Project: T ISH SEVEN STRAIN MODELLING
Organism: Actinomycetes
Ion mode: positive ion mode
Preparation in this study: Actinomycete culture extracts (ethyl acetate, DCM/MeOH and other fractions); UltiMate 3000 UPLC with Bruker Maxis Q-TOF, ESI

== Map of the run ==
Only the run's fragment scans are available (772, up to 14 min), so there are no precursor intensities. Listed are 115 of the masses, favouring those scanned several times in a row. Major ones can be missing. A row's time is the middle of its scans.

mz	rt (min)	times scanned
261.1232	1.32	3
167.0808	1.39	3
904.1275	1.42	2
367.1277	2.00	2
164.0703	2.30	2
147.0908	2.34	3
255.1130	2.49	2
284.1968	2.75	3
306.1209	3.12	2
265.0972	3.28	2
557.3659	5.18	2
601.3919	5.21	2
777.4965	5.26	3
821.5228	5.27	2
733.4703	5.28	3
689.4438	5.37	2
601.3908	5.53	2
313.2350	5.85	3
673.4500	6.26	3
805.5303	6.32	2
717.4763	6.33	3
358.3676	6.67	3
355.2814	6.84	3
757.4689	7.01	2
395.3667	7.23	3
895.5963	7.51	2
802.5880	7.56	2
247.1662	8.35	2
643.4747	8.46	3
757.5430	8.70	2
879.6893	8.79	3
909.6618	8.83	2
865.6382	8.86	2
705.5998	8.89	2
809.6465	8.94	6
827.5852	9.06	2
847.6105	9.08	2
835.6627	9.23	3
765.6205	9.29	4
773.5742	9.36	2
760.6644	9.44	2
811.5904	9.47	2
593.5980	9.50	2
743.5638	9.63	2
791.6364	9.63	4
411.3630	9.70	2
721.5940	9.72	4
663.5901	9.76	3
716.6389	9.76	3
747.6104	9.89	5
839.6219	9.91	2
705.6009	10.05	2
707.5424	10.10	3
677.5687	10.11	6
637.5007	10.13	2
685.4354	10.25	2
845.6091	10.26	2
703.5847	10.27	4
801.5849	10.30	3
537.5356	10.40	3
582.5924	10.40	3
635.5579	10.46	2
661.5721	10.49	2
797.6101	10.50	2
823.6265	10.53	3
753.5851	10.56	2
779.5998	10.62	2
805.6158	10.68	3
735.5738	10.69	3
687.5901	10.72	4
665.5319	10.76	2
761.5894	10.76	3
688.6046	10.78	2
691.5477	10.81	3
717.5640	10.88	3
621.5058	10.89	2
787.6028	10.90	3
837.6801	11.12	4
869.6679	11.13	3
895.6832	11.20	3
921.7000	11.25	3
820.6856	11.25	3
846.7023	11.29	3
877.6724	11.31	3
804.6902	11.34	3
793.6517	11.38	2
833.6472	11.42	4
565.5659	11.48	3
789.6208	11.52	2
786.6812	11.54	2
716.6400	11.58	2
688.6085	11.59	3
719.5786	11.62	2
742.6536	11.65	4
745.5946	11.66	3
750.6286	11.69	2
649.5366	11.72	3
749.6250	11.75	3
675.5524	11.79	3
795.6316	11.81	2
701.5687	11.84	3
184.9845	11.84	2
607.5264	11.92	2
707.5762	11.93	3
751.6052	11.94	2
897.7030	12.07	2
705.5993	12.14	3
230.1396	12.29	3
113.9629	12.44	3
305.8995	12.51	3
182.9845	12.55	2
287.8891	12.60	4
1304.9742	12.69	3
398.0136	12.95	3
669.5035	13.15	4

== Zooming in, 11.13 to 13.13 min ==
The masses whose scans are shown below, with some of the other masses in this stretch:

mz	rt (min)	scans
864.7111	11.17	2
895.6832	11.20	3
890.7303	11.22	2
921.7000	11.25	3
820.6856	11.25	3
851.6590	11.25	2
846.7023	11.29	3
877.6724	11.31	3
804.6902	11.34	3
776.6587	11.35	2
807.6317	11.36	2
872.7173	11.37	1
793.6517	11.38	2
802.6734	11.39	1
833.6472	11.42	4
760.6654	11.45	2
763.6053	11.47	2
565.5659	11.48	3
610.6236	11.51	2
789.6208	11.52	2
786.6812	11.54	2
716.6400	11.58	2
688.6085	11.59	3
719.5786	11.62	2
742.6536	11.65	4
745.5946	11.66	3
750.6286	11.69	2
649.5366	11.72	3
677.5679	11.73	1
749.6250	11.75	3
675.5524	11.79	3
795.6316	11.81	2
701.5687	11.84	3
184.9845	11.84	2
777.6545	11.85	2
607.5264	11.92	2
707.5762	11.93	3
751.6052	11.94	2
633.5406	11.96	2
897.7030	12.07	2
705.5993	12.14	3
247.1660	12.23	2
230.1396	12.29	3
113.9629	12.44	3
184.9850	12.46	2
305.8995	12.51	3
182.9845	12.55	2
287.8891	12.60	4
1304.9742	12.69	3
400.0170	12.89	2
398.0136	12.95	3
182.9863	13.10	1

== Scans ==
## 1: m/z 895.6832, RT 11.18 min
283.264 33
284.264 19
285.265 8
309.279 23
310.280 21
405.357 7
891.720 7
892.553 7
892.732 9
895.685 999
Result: Tentative composition C50H96NaO11+. This ion alone may not settle the call.

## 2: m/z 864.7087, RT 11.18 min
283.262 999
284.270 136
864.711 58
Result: Tentative composition C55H94NO6+.
Fragment ions:
864.711: C55H94NO6+ precursor
283.262: C18H35O2+

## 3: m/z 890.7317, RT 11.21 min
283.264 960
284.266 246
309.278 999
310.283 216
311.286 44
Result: Likely formula C50H96O11 ([M+NH4]+, ion C50H100NO11+).
Chance of each structure for C50H96O11 [M+NH4]+:
CCCCCCCCC=CCCCCCCCC(=O)OCCOCCOCCOCCOCCOCCOCCOCCOC(=O)CCCCCCCCCCCCCCC (in silico) (20%)
something else (80%)
Fragment ions:
309.278: C20H37O2+
283.264: C18H35O2+

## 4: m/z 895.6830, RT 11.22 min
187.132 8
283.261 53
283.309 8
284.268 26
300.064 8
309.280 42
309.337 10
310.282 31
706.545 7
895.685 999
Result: Comes out with scan 3, and the two masses fit one molecule, C50H96O11, as [M+NH4]+ there and [M+Na]+ here. So this ion is probably C50H96NaO11+.

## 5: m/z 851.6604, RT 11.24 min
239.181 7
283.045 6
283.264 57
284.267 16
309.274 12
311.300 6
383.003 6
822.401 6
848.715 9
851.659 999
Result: Likely formula C48H92O10 ([M+Na]+, ion C48H92NaO10+). Likely class: Glycerolipids. This ion alone may not settle the call.
Fragment ions:
851.659: C48H92NaO10+ precursor
309.274: C18H38NaO2+
283.264: C18H35O2+

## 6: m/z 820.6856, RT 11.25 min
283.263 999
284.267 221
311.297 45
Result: [M+NH4]+ of C46H90O10; a weak lead is CCCCCCCCCCCCCCCC(=O)OCCOCCOCCOCCOCCOCCOCCOC(=O)CCCCCCCCCCCCCCC or something close to it.
Fragment ions:
283.263: C18H35O2+

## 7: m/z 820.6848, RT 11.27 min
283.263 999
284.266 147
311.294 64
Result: [M+NH4]+ of C46H90O10; a weak lead is CCCCCCCCCCCCCCCC(=O)OCCOCCOCCOCCOCCOCCOCCOC(=O)CCCCCCCCCCCCCCC or something close to it.
Fragment ions:
311.294: C20H39O2+
283.263: C18H35O2+

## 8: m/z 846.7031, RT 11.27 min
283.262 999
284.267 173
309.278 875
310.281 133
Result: Elutes with scan 5, and the two masses fit one molecule, C48H92O10, as [M+Na]+ there and [M+NH4]+ here. That would make the ion C48H96NO10+.
Chance of each structure for C48H92O10 [M+NH4]+:
CCCCCCCCC=CCCCCCCCC(=O)OCCOCCOCCOCCOCCOCCOCCOC(=O)CCCCCCCCCCCCCCC (in silico) (22%)
something else (78%)
Fragment ions:
309.278: C20H37O2+
283.262: C18H35O2+

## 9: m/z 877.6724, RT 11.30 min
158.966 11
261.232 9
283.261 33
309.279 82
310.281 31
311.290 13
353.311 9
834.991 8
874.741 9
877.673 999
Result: Tentative composition C50H94NaO10+.
Chance of each structure for C50H94O10 [M+Na]+:
CCCCCCCCC=CCCCCCCCC(=O)OCCOCCOCCOCCOCCOCCOCCOC(=O)CCCCCCCC=CCCCCCCCC (19%)
something else (81%)
Fragment ions:
877.673: C50H94NaO10+ precursor
309.279: C20H37O2+
283.261: C18H35O2+

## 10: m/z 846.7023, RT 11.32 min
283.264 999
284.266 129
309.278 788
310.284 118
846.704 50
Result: Elutes with scan 5, and the two masses fit one molecule, C48H92O10, as [M+Na]+ there and [M+NH4]+ here. That would make the ion C48H96NO10+.
Chance of each structure for C48H92O10 [M+NH4]+:
CCCCCCCCC=CCCCCCCCC(=O)OCCOCCOCCOCCOCCOCCOCCOC(=O)CCCCCCCCCCCCCCC (in silico) (22%)
something else (78%)
Fragment ions:
846.704: C48H96NO10+ precursor
309.278: C20H37O2+
283.264: C18H35O2+

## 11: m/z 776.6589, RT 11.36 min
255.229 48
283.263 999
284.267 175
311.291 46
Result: Tentative composition C44H90NO9+.
Chance of each structure for C44H86O9 [M+NH4]+:
CCCCCCCCCCCCCCCC(=O)OCCOCCOCCOCCOCCOCCOC(=O)CCCCCCCCCCCCCCC (45%)
something else (55%)
Fragment ions:
311.291: C20H39O2+
283.263: C18H35O2+

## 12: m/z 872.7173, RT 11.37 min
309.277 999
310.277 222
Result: Tentative composition C50H98NO10+.
Chance of each structure for C50H94O10 [M+NH4]+:
CCCCCCCCC=CCCCCCCCC(=O)OCCOCCOCCOCCOCCOCCOCCOC(=O)CCCCCCCC=CCCCCCCCC (15%)
something else (85%)
Fragment ions:
309.277: C20H37O2+

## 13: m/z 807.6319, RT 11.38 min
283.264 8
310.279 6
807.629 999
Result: Tentative composition C46H88NaO9+. This ion alone may not settle the call.
Fragment ions:
807.629: C46H88NaO9+ precursor
283.264: C18H35O2+

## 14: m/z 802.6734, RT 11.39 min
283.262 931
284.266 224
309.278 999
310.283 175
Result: Likely formula C46H88O9 ([M+NH4]+, ion C46H92NO9+).
Chance of each structure for C46H88O9 [M+NH4]+:
CCCCCCCCC=CCCCCCCCC(=O)OCCOCCOCCOCCOCCOCCOC(=O)CCCCCCCCCCCCCCC (in silico) (19%)
something else (81%)
Fragment ions:
309.278: C20H37O2+
283.262: C18H35O2+

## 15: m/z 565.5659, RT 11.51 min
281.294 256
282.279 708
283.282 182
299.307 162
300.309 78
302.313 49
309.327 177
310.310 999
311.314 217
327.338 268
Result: [M+H]+ of C36H72N2O2; probably N-[2-(hexadecanoylamino)ethyl]octadecanamide, CCCCCCCCCCCCCCCCCC(=O)NCCNC(=O)CCCCCCCCCCCCCCC or a near isomer.
Fragment ions:
327.338: C20H43N2O+
310.310: C20H40NO+
309.327: C20H41N2+
299.307: C18H39N2O+
282.279: C18H36NO+
281.294: C18H37N2+

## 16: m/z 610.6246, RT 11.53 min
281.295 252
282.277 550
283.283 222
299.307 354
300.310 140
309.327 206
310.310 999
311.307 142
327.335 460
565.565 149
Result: Precursor loses C2H7N to 565.565. Candidate ion formulas, none certain: C38H80N3O2+, score 0.37.

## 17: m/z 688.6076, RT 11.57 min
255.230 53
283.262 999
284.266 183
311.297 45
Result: Likely formula C40H78O7 ([M+NH4]+, ion C40H82NO7+).
Chance of each structure for C40H78O7 [M+NH4]+:
CCCCCCCCCCCCCCCC(=O)OCCOCCOCCOCCOC(=O)CCCCCCCCCCCCCCC (45%)
CCCCCCCCCCCCCCCCCC(=O)OCCOCCOCCOCCOC(=O)CCCCCCCCCCCCC (in silico) (7%)
something else (48%)
Fragment ions:
283.262: C18H35O2+
255.230: C16H31O2+

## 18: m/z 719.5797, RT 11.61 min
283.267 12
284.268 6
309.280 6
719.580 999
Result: Composition C44H79O7+; not identified further. A better scan would help confirm this.

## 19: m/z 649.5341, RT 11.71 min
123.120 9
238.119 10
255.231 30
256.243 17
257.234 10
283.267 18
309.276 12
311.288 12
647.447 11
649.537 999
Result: Tentative composition C38H74NaO6+. This ion alone may not settle the call.

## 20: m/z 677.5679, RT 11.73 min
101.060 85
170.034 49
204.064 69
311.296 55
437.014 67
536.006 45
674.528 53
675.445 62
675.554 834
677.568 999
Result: Tentative composition C40H78NaO6+. This ion alone may not settle the call.

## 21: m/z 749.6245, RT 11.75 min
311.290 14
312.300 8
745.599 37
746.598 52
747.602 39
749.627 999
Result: Composition C44H86NaO7+; not identified further. This ion alone may not settle the call.

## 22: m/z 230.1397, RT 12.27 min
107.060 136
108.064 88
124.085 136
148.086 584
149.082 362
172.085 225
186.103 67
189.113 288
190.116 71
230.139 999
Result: Composition C12H16N5+; not identified further. Likely class: Diazines.
Fragment ions:
230.139: C12H16N5+ precursor
189.113: C10H13N4+
186.103: C11H12N3+
149.082: C7H9N4+
148.086: C8H10N3+
107.060: C6H7N2+

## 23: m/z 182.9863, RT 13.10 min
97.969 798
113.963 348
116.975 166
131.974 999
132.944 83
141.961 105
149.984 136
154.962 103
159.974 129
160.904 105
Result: Reads as inorganic or metal-containing ion.

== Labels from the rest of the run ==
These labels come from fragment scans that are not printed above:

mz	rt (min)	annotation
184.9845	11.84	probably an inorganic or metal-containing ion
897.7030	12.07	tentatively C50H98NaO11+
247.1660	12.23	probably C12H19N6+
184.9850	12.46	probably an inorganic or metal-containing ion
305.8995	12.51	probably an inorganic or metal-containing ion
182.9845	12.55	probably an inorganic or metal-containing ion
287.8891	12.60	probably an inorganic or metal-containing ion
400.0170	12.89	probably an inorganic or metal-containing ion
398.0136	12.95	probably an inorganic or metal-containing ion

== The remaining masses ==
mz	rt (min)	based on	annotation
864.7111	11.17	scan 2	tentatively C55H94NO6+
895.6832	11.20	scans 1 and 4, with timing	probably [M+Na]+ of the molecule that gives 890.7303 (C50H96O11)
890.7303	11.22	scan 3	probably C50H96O11 [M+NH4]+
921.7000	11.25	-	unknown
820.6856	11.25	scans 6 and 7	tentatively CCCCCCCCCCCCCCCC(=O)OCCOCCOCCOCCOCCOCCOCCOC(=O)CCCCCCCCCCCCCCC or an isomer, C46H90O10 [M+NH4]+, usually a lab contaminant
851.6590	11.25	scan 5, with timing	probably [M+Na]+ of the molecule that gives 846.7023 (C48H92O10)
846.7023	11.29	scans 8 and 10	probably C48H92O10 [M+NH4]+
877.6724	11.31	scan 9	tentatively C50H94NaO10+
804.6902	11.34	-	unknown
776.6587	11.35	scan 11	tentatively C44H90NO9+
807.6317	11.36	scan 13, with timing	probably [M+Na]+ of the molecule that gives 802.6734 (C46H88O9)
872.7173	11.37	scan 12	tentatively C50H98NO10+
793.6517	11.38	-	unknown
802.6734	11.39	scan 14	probably C46H88O9 [M+NH4]+
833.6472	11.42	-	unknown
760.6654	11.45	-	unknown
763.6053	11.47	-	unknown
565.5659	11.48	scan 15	likely N-[2-(hexadecanoylamino)ethyl]octadecanamide or an isomer, C36H72N2O2 [M+H]+, usually a lab contaminant
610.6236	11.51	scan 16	unknown
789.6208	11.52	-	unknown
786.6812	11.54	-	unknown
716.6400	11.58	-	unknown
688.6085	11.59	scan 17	probably C40H78O7 [M+NH4]+
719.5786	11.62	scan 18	probably C44H79O7+
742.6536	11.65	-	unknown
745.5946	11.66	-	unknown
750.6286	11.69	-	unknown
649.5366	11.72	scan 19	tentatively C38H74NaO6+
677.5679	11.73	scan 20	tentatively C40H78NaO6+
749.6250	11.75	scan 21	probably C44H86NaO7+
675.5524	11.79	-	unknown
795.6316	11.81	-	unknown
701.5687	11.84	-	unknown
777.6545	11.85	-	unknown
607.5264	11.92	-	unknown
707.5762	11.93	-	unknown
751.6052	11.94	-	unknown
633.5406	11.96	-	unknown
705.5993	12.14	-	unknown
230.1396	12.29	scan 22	C12H16N5+
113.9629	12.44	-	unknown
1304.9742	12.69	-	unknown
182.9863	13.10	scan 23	probably an inorganic or metal-containing ion

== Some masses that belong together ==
- At 11.22 min, 2 masses probably come from one molecule, C50H96O11: 890.7303 [M+NH4]+ and 895.6832 [M+Na]+.
- At 11.29 min, 2 masses probably come from one molecule, C48H92O10: 846.7023 [M+NH4]+ and 851.6590 [M+Na]+.
- At 11.39 min, 2 masses probably come from one molecule, C46H88O9: 802.6734 [M+NH4]+ and 807.6317 [M+Na]+.